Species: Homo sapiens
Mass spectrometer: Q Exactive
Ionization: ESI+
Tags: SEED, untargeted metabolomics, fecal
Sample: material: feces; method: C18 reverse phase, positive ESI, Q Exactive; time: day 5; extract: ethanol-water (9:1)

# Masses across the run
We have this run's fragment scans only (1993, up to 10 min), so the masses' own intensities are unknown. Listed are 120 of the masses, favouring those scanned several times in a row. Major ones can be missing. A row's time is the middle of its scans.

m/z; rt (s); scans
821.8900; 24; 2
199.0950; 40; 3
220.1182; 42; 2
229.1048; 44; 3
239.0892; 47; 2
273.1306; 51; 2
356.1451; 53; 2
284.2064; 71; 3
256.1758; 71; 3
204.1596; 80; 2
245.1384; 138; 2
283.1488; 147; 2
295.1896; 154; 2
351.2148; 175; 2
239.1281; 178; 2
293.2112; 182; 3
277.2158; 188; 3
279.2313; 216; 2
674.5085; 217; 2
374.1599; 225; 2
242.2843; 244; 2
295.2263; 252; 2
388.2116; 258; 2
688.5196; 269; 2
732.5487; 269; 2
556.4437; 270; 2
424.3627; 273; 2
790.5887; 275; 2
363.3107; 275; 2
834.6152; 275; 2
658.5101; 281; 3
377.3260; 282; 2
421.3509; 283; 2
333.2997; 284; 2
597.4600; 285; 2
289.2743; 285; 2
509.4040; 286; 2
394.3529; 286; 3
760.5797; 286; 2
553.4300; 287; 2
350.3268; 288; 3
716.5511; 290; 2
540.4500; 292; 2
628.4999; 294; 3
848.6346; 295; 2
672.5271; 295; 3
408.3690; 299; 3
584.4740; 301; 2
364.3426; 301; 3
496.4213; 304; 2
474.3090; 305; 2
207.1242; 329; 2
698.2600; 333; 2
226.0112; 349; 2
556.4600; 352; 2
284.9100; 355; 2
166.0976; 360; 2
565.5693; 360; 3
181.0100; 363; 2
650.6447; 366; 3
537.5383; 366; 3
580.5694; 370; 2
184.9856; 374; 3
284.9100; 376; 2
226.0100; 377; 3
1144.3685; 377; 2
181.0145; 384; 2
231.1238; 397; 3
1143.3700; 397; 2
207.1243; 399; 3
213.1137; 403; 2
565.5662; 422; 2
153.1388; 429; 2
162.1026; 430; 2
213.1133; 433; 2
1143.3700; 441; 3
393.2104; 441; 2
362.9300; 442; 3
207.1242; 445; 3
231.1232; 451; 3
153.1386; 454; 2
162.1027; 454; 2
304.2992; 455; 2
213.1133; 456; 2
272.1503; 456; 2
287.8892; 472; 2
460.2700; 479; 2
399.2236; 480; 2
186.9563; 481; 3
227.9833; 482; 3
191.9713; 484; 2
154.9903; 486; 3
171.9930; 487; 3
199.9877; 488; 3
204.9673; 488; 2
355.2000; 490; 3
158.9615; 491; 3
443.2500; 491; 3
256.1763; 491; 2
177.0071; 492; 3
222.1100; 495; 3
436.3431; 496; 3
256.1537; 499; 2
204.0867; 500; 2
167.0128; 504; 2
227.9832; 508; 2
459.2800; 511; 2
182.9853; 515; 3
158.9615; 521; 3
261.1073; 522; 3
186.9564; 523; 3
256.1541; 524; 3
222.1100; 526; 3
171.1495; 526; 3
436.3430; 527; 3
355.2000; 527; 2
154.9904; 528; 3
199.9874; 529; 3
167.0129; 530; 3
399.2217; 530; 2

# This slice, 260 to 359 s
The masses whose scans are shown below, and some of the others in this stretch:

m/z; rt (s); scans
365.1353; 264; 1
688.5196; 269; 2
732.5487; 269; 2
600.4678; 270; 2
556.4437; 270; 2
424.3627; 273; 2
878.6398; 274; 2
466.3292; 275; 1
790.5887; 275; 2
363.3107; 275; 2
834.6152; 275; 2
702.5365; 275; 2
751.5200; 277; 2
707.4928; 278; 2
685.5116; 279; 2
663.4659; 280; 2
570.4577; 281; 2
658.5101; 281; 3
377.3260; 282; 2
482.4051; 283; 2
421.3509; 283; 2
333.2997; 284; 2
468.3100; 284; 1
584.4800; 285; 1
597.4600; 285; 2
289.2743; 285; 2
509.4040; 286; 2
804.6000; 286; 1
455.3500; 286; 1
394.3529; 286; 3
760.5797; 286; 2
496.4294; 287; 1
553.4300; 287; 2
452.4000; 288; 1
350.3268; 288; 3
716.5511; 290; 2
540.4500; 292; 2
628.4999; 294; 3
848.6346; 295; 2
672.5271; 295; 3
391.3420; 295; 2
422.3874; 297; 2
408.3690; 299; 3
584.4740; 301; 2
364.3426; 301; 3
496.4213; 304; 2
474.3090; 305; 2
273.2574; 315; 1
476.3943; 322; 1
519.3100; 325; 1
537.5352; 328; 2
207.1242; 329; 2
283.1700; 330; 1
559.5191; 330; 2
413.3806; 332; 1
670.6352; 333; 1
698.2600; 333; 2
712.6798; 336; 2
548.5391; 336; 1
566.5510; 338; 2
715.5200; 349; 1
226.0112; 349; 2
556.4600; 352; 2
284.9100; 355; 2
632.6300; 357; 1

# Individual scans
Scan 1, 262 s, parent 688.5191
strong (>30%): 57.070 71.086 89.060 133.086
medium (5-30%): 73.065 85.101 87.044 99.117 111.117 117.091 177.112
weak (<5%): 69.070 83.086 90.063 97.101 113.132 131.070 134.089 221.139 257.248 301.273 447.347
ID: Tentatively CCCCCCCCCCCCOCCOCCOCCOCCOCCOCCOCCOCCOCCOCCOCCO or a related isomer (C34H70O12, [M+NH4]+). Class: Organooxygen compounds.
Annotated peaks:
177.112: C8H17O4+
133.086: C6H13O3+
117.091: C6H13O2+
111.117: C8H15+
99.117: C7H15+
97.101: C7H13+
89.060: C4H9O2+
87.044: C4H7O2+
85.101: C6H13+
73.065: C4H9O+
71.086: C5H11+
69.070: C5H9+
57.070: C4H9+

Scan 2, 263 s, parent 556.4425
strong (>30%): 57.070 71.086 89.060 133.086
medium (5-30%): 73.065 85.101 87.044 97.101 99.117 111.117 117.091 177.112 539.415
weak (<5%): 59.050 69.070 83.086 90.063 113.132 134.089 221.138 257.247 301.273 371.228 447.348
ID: Likely Octaethylene glycol monododecyl ether, CCCCCCCCCCCCOCCOCCOCCOCCOCCOCCOCCOCCO or a close isomer (C28H58O9, [M+NH4]+). Class: Organooxygen compounds.
Annotated peaks:
539.415: C28H59O9+ (NH3 lost)
371.228: C16H35O9+
177.112: C8H17O4+
133.086: C6H13O3+
117.091: C6H13O2+
111.117: C8H15+
99.117: C7H15+
97.101: C7H13+
89.060: C4H9O2+
87.044: C4H7O2+
85.101: C6H13+
73.065: C4H9O+
71.086: C5H11+
69.070: C5H9+
57.070: C4H9+

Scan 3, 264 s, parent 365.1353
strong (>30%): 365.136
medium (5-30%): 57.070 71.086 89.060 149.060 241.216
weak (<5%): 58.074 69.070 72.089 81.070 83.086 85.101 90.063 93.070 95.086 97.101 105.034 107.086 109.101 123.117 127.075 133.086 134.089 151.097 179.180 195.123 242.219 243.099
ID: Likely formula C20H22O5 ([M+Na]+, ion C20H22NaO5+). This scan alone may not settle the call.
Annotated peaks:
365.136: C20H22NaO5+ precursor
243.099: C13H16NaO3+
151.097: C6H15O4+
149.060: C9H9O2+
127.075: C7H11O2+
123.117: C9H15+
109.101: C8H13+
107.086: C8H11+
105.034: C7H5O+
97.101: C7H13+
95.086: C7H11+
93.070: C7H9+
85.101: C6H13+
83.086: C6H11+
81.070: C6H9+
71.086: C5H11+
69.070: C5H9+
57.070: C4H9+

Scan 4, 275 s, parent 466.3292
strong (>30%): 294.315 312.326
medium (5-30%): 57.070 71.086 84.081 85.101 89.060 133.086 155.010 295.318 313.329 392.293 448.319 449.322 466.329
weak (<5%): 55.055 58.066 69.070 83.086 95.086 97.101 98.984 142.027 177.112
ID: Likely formula C23H48NO6P ([M+H]+, ion C23H49NO6P+). Class: Glycerophospholipids.
Annotated peaks:
466.329: C23H49NO6P+ precursor
448.319: C23H47NO5P+ (H2O lost)
392.293: C20H43NO4P+ (C3H6O2 lost)
312.326: C20H42NO+
294.315: C20H40N+
155.010: C3H8O5P+
85.101: C6H13+
84.081: C5H10N+
71.086: C5H11+
69.070: C5H9+
57.070: C4H9+

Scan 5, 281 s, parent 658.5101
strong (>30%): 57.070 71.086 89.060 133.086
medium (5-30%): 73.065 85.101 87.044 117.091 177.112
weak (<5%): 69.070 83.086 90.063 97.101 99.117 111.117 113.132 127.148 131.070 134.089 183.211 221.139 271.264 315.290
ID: Tentatively C13-Alcohol-10-ethoxylate, CCCCCCCCCCCCCOCCOCCOCCOCCOCCOCCOCCOCCOCCOCCO or a related isomer (C33H68O11, [M+NH4]+). Class: Organooxygen compounds.
Annotated peaks:
177.112: C8H17O4+
133.086: C6H13O3+
117.091: C6H13O2+
89.060: C4H9O2+
87.044: C4H7O2+
85.101: C6H13+
73.065: C4H9O+
71.086: C5H11+
57.070: C4H9+
Chance of each structure for C33H68O11 [M+NH4]+:
38% C13-Alcohol-10-ethoxylate, CCCCCCCCCCCCCOCCOCCOCCOCCOCCOCCOCCOCCOCCOCCO
4% CC(C)CCCCCCCCCCOCCOCCOCCOCCOCCOCCOCCOCCOCCOCCO
58% not listed

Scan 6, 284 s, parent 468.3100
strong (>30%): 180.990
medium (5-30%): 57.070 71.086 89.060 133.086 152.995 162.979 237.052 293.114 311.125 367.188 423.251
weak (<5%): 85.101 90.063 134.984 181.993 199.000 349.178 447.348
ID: Likely formula C22H43O7P ([M+NH4]+, ion C22H47NO7P+).
Annotated peaks:
423.251: C20H40O7P+ (C2H7N lost)
367.188: C16H32O7P+
311.125: C12H24O7P+
237.052: C8H14O6P+
180.990: C4H6O6P+
162.979: C4H4O5P+
152.995: C3H6O5P+
133.086: C6H13O3+
89.060: C4H9O2+
71.086: C5H11+
57.070: C4H9+

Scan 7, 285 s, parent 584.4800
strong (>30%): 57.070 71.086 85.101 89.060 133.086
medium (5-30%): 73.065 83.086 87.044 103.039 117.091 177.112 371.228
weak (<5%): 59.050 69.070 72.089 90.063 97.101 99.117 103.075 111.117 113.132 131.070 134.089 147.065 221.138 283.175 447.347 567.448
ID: By mass alone: 103.039 C4H7O3+, 89.060 C4H9O2+, 87.044 C4H7O2+, 85.101 C6H13+, 83.086 C6H11+, 73.065 C4H9O+, 71.086 C5H11+, 57.070 C4H9+. Formula: undetermined. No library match.

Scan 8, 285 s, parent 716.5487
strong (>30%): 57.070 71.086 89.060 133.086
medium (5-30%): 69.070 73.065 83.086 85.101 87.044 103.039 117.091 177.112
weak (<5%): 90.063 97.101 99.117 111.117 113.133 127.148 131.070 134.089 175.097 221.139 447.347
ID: Tentatively CCCCCCCCCCCCCCOCCOCCOCCOCCOCCOCCOCCOCCOCCOCCOCCO or a related isomer (C36H74O12, [M+NH4]+). Class: Organooxygen compounds.
Annotated peaks:
177.112: C8H17O4+
133.086: C6H13O3+
131.070: C6H11O3+
117.091: C6H13O2+
103.039: C4H7O3+
99.117: C7H15+
89.060: C4H9O2+
87.044: C4H7O2+
85.101: C6H13+
83.086: C6H11+
73.065: C4H9O+
71.086: C5H11+
69.070: C5H9+
57.070: C4H9+

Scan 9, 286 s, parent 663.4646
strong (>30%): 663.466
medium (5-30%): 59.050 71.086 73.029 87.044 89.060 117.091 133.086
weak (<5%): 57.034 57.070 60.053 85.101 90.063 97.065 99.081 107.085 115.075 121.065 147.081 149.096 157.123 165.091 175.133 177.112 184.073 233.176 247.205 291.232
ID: Comes out with scan 5, and the two masses fit one molecule, C33H68O11, as [M+NH4]+ there and [M+Na]+ here. The ion is then C33H68NaO11+.
Annotated peaks:
663.466: C33H68NaO11+ precursor
291.232: C19H31O2+
247.205: C17H27O+
233.176: C12H25O4+
175.133: C9H19O3+
165.091: C10H13O2+
157.123: C9H17O2+
147.081: C10H11O+
133.086: C6H13O3+
121.065: C8H9O+
117.091: C6H13O2+
115.075: C6H11O2+
99.081: C6H11O+
89.060: C4H9O2+
87.044: C4H7O2+
85.101: C6H13+
73.029: C3H5O2+
71.086: C5H11+
59.050: C3H7O+
57.070: C4H9+
57.034: C3H5O+

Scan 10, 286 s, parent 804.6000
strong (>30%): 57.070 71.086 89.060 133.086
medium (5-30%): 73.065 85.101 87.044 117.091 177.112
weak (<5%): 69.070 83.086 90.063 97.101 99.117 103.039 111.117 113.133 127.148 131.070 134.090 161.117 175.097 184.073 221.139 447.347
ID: Tentatively CCCCCCCCCCCCCCOCCOCCOCCOCCOCCOCCOCCOCCOCCOCCOCCOCCOCCO or a related isomer (C40H82O14, [M+NH4]+). Class: Organooxygen compounds.
Annotated peaks:
177.112: C8H17O4+
133.086: C6H13O3+
131.070: C6H11O3+
117.091: C6H13O2+
99.117: C7H15+
89.060: C4H9O2+
87.044: C4H7O2+
85.101: C6H13+
73.065: C4H9O+
71.086: C5H11+
57.070: C4H9+

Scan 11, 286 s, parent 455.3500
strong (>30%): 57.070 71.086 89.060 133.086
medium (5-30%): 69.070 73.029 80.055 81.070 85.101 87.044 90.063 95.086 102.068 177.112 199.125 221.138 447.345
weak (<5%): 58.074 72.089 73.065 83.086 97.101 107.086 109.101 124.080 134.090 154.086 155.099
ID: Best ion formula, uncertain: C30H47O3+. This scan alone may not settle the call.
Annotated peaks:
109.101: C8H13+
97.101: C7H13+
95.086: C7H11+
87.044: C4H7O2+
85.101: C6H13+
83.086: C6H11+
81.070: C6H9+
73.065: C4H9O+
73.029: C3H5O2+
71.086: C5H11+
69.070: C5H9+
57.070: C4H9+

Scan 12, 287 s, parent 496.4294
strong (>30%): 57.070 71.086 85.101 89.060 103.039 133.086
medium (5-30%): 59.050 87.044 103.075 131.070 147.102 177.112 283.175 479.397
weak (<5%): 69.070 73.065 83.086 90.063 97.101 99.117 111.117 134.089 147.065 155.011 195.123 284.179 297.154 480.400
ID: By mass alone: 103.039 C4H7O3+, 89.060 C4H9O2+, 87.044 C4H7O2+, 85.101 C6H13+, 71.086 C5H11+, 59.050 C3H7O+, 57.070 C4H9+. Formula: undetermined. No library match.

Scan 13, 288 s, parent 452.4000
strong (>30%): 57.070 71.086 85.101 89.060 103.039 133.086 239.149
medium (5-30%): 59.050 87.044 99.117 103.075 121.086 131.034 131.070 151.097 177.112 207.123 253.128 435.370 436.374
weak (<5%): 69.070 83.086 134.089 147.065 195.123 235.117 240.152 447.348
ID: By mass alone: 121.086 C5H13O3+, 103.039 C4H7O3+, 99.117 C7H15+, 89.060 C4H9O2+, 87.044 C4H7O2+, 85.101 C6H13+, 71.086 C5H11+, 59.050 C3H7O+, 57.070 C4H9+. Formula: undetermined. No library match.

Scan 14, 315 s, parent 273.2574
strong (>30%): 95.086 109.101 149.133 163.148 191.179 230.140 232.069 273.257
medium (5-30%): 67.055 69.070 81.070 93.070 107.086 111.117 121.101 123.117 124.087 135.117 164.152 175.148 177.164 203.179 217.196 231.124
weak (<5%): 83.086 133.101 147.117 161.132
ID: The ion is C20H33+.
Annotated peaks:
273.257: C20H33+ precursor
217.196: C16H25+ (C4H8 lost)
203.179: C15H23+ (C5H10 lost)
191.179: C14H23+ (C6H10 lost)
177.164: C13H21+ (C7H12 lost)
175.148: C13H19+ (C7H14 lost)
163.148: C12H19+
161.132: C12H17+
149.133: C11H17+
147.117: C11H15+
135.117: C10H15+
133.101: C10H13+
123.117: C9H15+
121.101: C9H13+
111.117: C8H15+
109.101: C8H13+
107.086: C8H11+
95.086: C7H11+
93.070: C7H9+
83.086: C6H11+
81.070: C6H9+
69.070: C5H9+
67.055: C5H7+

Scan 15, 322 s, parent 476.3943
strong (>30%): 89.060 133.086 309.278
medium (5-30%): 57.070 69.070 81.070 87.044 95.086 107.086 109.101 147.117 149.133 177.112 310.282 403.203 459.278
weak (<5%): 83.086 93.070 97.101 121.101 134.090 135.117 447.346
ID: Likely formula C26H50O6 ([M+NH4]+, ion C26H54NO6+). Class: Fatty Acyls.
Annotated peaks:
149.133: C11H17+
147.117: C11H15+
121.101: C9H13+
109.101: C8H13+
107.086: C8H11+
95.086: C7H11+
87.044: C4H7O2+
81.070: C6H9+
69.070: C5H9+
57.070: C4H9+

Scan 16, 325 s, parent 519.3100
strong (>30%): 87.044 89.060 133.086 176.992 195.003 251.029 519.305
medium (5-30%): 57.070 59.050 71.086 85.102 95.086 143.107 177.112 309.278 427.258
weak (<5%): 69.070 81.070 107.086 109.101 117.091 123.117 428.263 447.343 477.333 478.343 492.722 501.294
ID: By mass alone: 95.086 C7H11+, 89.060 C4H9O2+, 87.044 C4H7O2+, 85.102 C6H13+, 71.086 C5H11+, 59.050 C3H7O+, 57.070 C4H9+. Formula: undetermined. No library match.

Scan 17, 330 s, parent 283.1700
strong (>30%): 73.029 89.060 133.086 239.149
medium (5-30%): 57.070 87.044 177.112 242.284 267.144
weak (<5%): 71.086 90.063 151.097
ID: By mass alone: 89.060 C4H9O2+, 87.044 C4H7O2+, 73.029 C3H5O2+, 57.070 C4H9+. Formula: undetermined. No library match.

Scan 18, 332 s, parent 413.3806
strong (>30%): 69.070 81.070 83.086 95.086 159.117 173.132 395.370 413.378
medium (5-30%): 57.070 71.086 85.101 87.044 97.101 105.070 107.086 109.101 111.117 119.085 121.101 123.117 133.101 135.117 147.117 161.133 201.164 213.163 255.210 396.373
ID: The ion is C29H49O+. Class: Steroids and steroid derivatives.
Annotated peaks:
413.378: C29H49O+ precursor
255.210: C19H27+
213.163: C16H21+
201.164: C15H21+
173.132: C13H17+
161.133: C12H17+
159.117: C12H15+
147.117: C11H15+
135.117: C10H15+
133.101: C10H13+
123.117: C9H15+
121.101: C9H13+
119.085: C9H11+
111.117: C8H15+
109.101: C8H13+
107.086: C8H11+
105.070: C8H9+
97.101: C7H13+
95.086: C7H11+
85.101: C6H13+
83.086: C6H11+
81.070: C6H9+
71.086: C5H11+
69.070: C5H9+
57.070: C4H9+
Chance of each structure for C29H52O3 [M+H-2H2O]+:
6% CCC(CCC(C)C1CCC2C3CC(O)C4(O)CC(O)CCC4(C)C3CCC12C)C(C)C
4% CCC(CCC(C)C1CCC2C3C(O)CC4(O)CC(O)CCC4(C)C3CCC12C)C(C)C
90% not listed

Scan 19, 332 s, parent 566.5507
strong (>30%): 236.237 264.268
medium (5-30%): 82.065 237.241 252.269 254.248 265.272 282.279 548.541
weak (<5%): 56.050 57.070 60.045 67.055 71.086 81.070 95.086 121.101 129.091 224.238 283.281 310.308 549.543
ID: ceramide; Cer 36:1;O2; C36H71NO3; [M+H]+. Only the total of carbons and double bonds is known.
Annotated peaks:
548.541: C36H70NO2+ (H2O lost)
282.279: C18H36NO+
264.268: C18H34N+
254.248: C16H32NO+
252.269: C17H34N+
236.237: C16H30N+
224.238: C15H30N+
82.065: C5H8N+

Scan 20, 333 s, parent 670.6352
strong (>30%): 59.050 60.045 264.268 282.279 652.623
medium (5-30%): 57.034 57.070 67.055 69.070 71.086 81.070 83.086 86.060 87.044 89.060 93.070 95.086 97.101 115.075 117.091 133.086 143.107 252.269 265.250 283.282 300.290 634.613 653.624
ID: Likely formula C41H83NO5 ([M+H]+, ion C41H84NO5+). Class: Sphingolipids.
Annotated peaks:
652.623: C41H82NO4+ (H2O lost)
634.613: C41H80NO3+ (2 H2O lost)
300.290: C18H38NO2+
282.279: C18H36NO+
264.268: C18H34N+
252.269: C17H34N+
143.107: C8H15O2+
117.091: C6H13O2+
115.075: C6H11O2+
97.101: C7H13+
95.086: C7H11+
93.070: C7H9+
87.044: C4H7O2+
86.060: C4H8NO+
83.086: C6H11+
81.070: C6H9+
71.086: C5H11+
69.070: C5H9+
67.055: C5H7+
60.045: C2H6NO+
59.050: C3H7O+
57.070: C4H9+
57.034: C3H5O+

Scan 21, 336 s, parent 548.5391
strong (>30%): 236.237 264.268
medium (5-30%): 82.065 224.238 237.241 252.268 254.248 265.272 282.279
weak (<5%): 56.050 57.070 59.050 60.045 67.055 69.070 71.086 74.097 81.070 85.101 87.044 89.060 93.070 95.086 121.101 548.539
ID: Appears at about the same time as scan 19, and together they fit one molecule, C36H71NO3, as [M+H]+ there and [M+H-H2O]+ here. Cer 36:1;O2, C36H71NO3, [M+H-H2O]+; ceramide by its class-specific fragments.
Annotated peaks:
548.539: C36H70NO2+ precursor
282.279: C18H36NO+
264.268: C18H34N+
254.248: C16H32NO+
252.268: C17H34N+
236.237: C16H30N+
224.238: C15H30N+
82.065: C5H8N+
71.086: C5H11+
57.070: C4H9+

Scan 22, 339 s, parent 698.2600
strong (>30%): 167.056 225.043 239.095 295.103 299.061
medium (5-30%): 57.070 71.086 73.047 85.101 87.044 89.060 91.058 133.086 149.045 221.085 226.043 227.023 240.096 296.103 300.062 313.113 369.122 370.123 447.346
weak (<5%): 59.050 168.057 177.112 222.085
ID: Reads as siloxane background ion.

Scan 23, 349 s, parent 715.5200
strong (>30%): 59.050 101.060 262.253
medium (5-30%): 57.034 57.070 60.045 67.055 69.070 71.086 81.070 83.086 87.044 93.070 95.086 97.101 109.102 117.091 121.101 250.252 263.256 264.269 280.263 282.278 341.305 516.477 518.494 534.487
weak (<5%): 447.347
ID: By mass alone: 121.101 C9H13+, 109.102 C8H13+, 97.101 C7H13+, 95.086 C7H11+, 93.070 C7H9+, 87.044 C4H7O2+, 83.086 C6H11+, 81.070 C6H9+, 71.086 C5H11+, 69.070 C5H9+, 67.055 C5H7+, 60.045 C2H6NO+, 59.050 C3H7O+, 57.070 C4H9+, 57.034 C3H5O+. Formula: undetermined. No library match.

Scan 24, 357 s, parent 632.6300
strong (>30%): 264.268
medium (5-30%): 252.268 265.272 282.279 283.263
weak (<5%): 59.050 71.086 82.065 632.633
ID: Probably Cer 42:1;O2, C42H83NO3, as [M+H-H2O]+.
Annotated peaks:
632.633: C42H82NO2+ precursor
283.263: C18H35O2+
282.279: C18H36NO+
264.268: C18H34N+
252.268: C17H34N+
82.065: C5H8N+

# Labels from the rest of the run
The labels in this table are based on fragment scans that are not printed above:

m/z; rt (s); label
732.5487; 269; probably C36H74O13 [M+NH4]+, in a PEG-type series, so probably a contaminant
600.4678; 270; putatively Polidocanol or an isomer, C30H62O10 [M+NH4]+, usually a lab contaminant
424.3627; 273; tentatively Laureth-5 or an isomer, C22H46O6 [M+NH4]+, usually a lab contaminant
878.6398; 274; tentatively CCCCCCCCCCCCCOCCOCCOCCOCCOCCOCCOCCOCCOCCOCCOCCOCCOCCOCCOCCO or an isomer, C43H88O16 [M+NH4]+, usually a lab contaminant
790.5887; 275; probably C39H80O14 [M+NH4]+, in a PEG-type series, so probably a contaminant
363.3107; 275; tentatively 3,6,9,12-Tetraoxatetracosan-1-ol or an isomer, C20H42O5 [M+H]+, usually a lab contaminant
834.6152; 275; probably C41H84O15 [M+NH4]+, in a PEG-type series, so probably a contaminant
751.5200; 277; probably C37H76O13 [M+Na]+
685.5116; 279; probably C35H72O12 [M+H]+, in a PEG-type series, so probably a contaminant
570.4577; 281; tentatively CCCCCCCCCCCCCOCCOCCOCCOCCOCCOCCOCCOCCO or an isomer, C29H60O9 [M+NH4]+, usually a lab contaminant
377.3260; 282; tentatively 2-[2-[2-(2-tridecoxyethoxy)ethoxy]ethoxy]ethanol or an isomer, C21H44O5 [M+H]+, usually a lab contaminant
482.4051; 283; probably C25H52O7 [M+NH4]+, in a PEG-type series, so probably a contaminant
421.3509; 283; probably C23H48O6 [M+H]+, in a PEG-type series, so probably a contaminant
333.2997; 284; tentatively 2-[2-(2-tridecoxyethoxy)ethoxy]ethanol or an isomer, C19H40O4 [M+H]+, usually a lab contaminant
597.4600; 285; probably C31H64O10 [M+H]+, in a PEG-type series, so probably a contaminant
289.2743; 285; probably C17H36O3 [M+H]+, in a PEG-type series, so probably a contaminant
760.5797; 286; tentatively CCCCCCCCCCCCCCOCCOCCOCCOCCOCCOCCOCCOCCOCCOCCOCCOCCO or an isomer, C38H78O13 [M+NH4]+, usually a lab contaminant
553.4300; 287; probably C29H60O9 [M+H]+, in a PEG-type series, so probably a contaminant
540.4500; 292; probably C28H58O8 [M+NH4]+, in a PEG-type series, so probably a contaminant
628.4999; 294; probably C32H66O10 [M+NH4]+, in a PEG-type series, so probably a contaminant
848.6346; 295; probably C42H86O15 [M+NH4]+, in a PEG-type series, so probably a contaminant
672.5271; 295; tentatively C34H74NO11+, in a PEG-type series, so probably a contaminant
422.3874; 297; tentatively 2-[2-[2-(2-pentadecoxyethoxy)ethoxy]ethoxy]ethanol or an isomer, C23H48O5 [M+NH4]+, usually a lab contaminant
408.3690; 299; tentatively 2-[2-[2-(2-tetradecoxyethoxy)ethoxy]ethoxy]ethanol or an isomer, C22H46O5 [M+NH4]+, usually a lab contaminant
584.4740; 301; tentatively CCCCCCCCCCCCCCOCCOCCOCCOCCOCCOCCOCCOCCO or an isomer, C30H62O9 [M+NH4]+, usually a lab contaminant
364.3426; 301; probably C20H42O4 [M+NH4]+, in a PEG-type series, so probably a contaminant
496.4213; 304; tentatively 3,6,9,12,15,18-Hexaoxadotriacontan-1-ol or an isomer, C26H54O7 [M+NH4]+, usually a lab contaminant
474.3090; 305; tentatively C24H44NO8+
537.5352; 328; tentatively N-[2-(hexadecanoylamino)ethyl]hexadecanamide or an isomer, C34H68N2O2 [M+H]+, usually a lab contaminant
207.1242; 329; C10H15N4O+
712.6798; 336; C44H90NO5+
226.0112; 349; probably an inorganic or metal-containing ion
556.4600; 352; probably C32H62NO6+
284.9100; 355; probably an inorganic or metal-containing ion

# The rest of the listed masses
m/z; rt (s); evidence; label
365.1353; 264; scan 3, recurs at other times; probably C20H22O5 [M+Na]+ (perhaps background, or a peak's tail)
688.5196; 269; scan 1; tentatively CCCCCCCCCCCCOCCOCCOCCOCCOCCOCCOCCOCCOCCOCCOCCO or an isomer, C34H70O12 [M+NH4]+, usually a lab contaminant
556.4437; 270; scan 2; likely Octaethylene glycol monododecyl ether or an isomer, C28H58O9 [M+NH4]+, usually a lab contaminant
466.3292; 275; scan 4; probably C23H48NO6P [M+H]+
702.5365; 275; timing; probably [M+NH4]+ of the molecule that gives 685.5116 (C35H72O12), in a PEG-type series, so probably a contaminant
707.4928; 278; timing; probably [M+Na]+ of the molecule that gives 685.5116 (C35H72O12), in a PEG-type series, so probably a contaminant
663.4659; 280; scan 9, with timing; probably [M+Na]+ of the molecule that gives 658.5101 (tentatively C13-Alcohol-10-ethoxylate or an isomer), usually a lab contaminant
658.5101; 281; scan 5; tentatively C13-Alcohol-10-ethoxylate or an isomer, C33H68O11 [M+NH4]+, usually a lab contaminant
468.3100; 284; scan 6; probably C22H43O7P [M+NH4]+
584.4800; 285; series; probably an ethoxylated polymer, one of a series with steps of C2H4O
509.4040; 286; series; probably an ethoxylated polymer, one of a series with steps of C2H4O
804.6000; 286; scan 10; tentatively CCCCCCCCCCCCCCOCCOCCOCCOCCOCCOCCOCCOCCOCCOCCOCCOCCOCCO or an isomer, C40H82O14 [M+NH4]+, usually a lab contaminant
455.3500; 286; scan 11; tentatively C30H47O3+
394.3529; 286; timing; probably [M+NH4]+ of the molecule that gives 377.3260 (C21H44O5), usually a lab contaminant
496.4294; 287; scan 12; no label
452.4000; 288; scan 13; no label
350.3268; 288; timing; probably [M+NH4]+ of the molecule that gives 333.2997 (tentatively 2-[2-(2-tridecoxyethoxy)ethoxy]ethanol or an isomer), usually a lab contaminant
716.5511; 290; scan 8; tentatively CCCCCCCCCCCCCCOCCOCCOCCOCCOCCOCCOCCOCCOCCOCCOCCO or an isomer, C36H74O12 [M+NH4]+, usually a lab contaminant
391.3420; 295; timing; probably [M+H]+ of the molecule that gives 408.3690 (C22H46O5), usually a lab contaminant
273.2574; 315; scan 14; C20H33+
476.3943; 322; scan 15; probably C26H50O6 [M+NH4]+
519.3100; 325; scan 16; no label
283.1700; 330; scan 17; no label
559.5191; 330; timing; probably [M+Na]+ of the molecule that gives 537.5352 (tentatively N-[2-(hexadecanoylamino)ethyl]hexadecanamide or an isomer), usually a lab contaminant
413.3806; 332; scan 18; C29H49O+
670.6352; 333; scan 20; probably C41H83NO5 [M+H]+
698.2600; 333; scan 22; probably a siloxane background ion
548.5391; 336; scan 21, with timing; probably [M+H-H2O]+ of the molecule that gives 566.5510 (Cer 36:1;O2)
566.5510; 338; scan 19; Cer 36:1;O2, C36H71NO3 [M+H]+
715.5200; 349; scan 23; no label
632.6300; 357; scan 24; likely Cer 42:1;O2, C42H83NO3 [M+H-H2O]+

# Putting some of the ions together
- At 279 s, 3 masses probably come from one molecule, C35H72O12, in a PEG-type series, so probably a contaminant: 685.5116 [M+H]+, 707.4928 [M+Na]+ and 702.5365 [M+NH4]+.
- At 281 s, 2 masses probably come from one molecule, tentatively C13-Alcohol-10-ethoxylate or an isomer (C33H68O11), usually a lab contaminant: 658.5101 [M+NH4]+ and 663.4659 [M+Na]+.
- At 282 s, 2 masses probably come from one molecule, tentatively 2-[2-[2-(2-tridecoxyethoxy)ethoxy]ethoxy]ethanol or an isomer (C21H44O5), usually a lab contaminant: 377.3260 [M+H]+ and 394.3529 [M+NH4]+.
- At 284 s, 2 masses probably come from one molecule, tentatively 2-[2-(2-tridecoxyethoxy)ethoxy]ethanol or an isomer (C19H40O4), usually a lab contaminant: 333.2997 [M+H]+ and 350.3268 [M+NH4]+.
- At 299 s, 2 masses probably come from one molecule, tentatively 2-[2-[2-(2-tetradecoxyethoxy)ethoxy]ethoxy]ethanol or an isomer (C22H46O5), usually a lab contaminant: 408.3690 [M+NH4]+ and 391.3420 [M+H]+.
- At 328 s, 2 masses probably come from one molecule, tentatively N-[2-(hexadecanoylamino)ethyl]hexadecanamide or an isomer (C34H68N2O2), usually a lab contaminant: 537.5352 [M+H]+ and 559.5191 [M+Na]+.
- At 338 s, 2 masses probably come from one molecule, Cer 36:1;O2 (C36H71NO3): 566.5510 [M+H]+ and 548.5391 [M+H-H2O]+.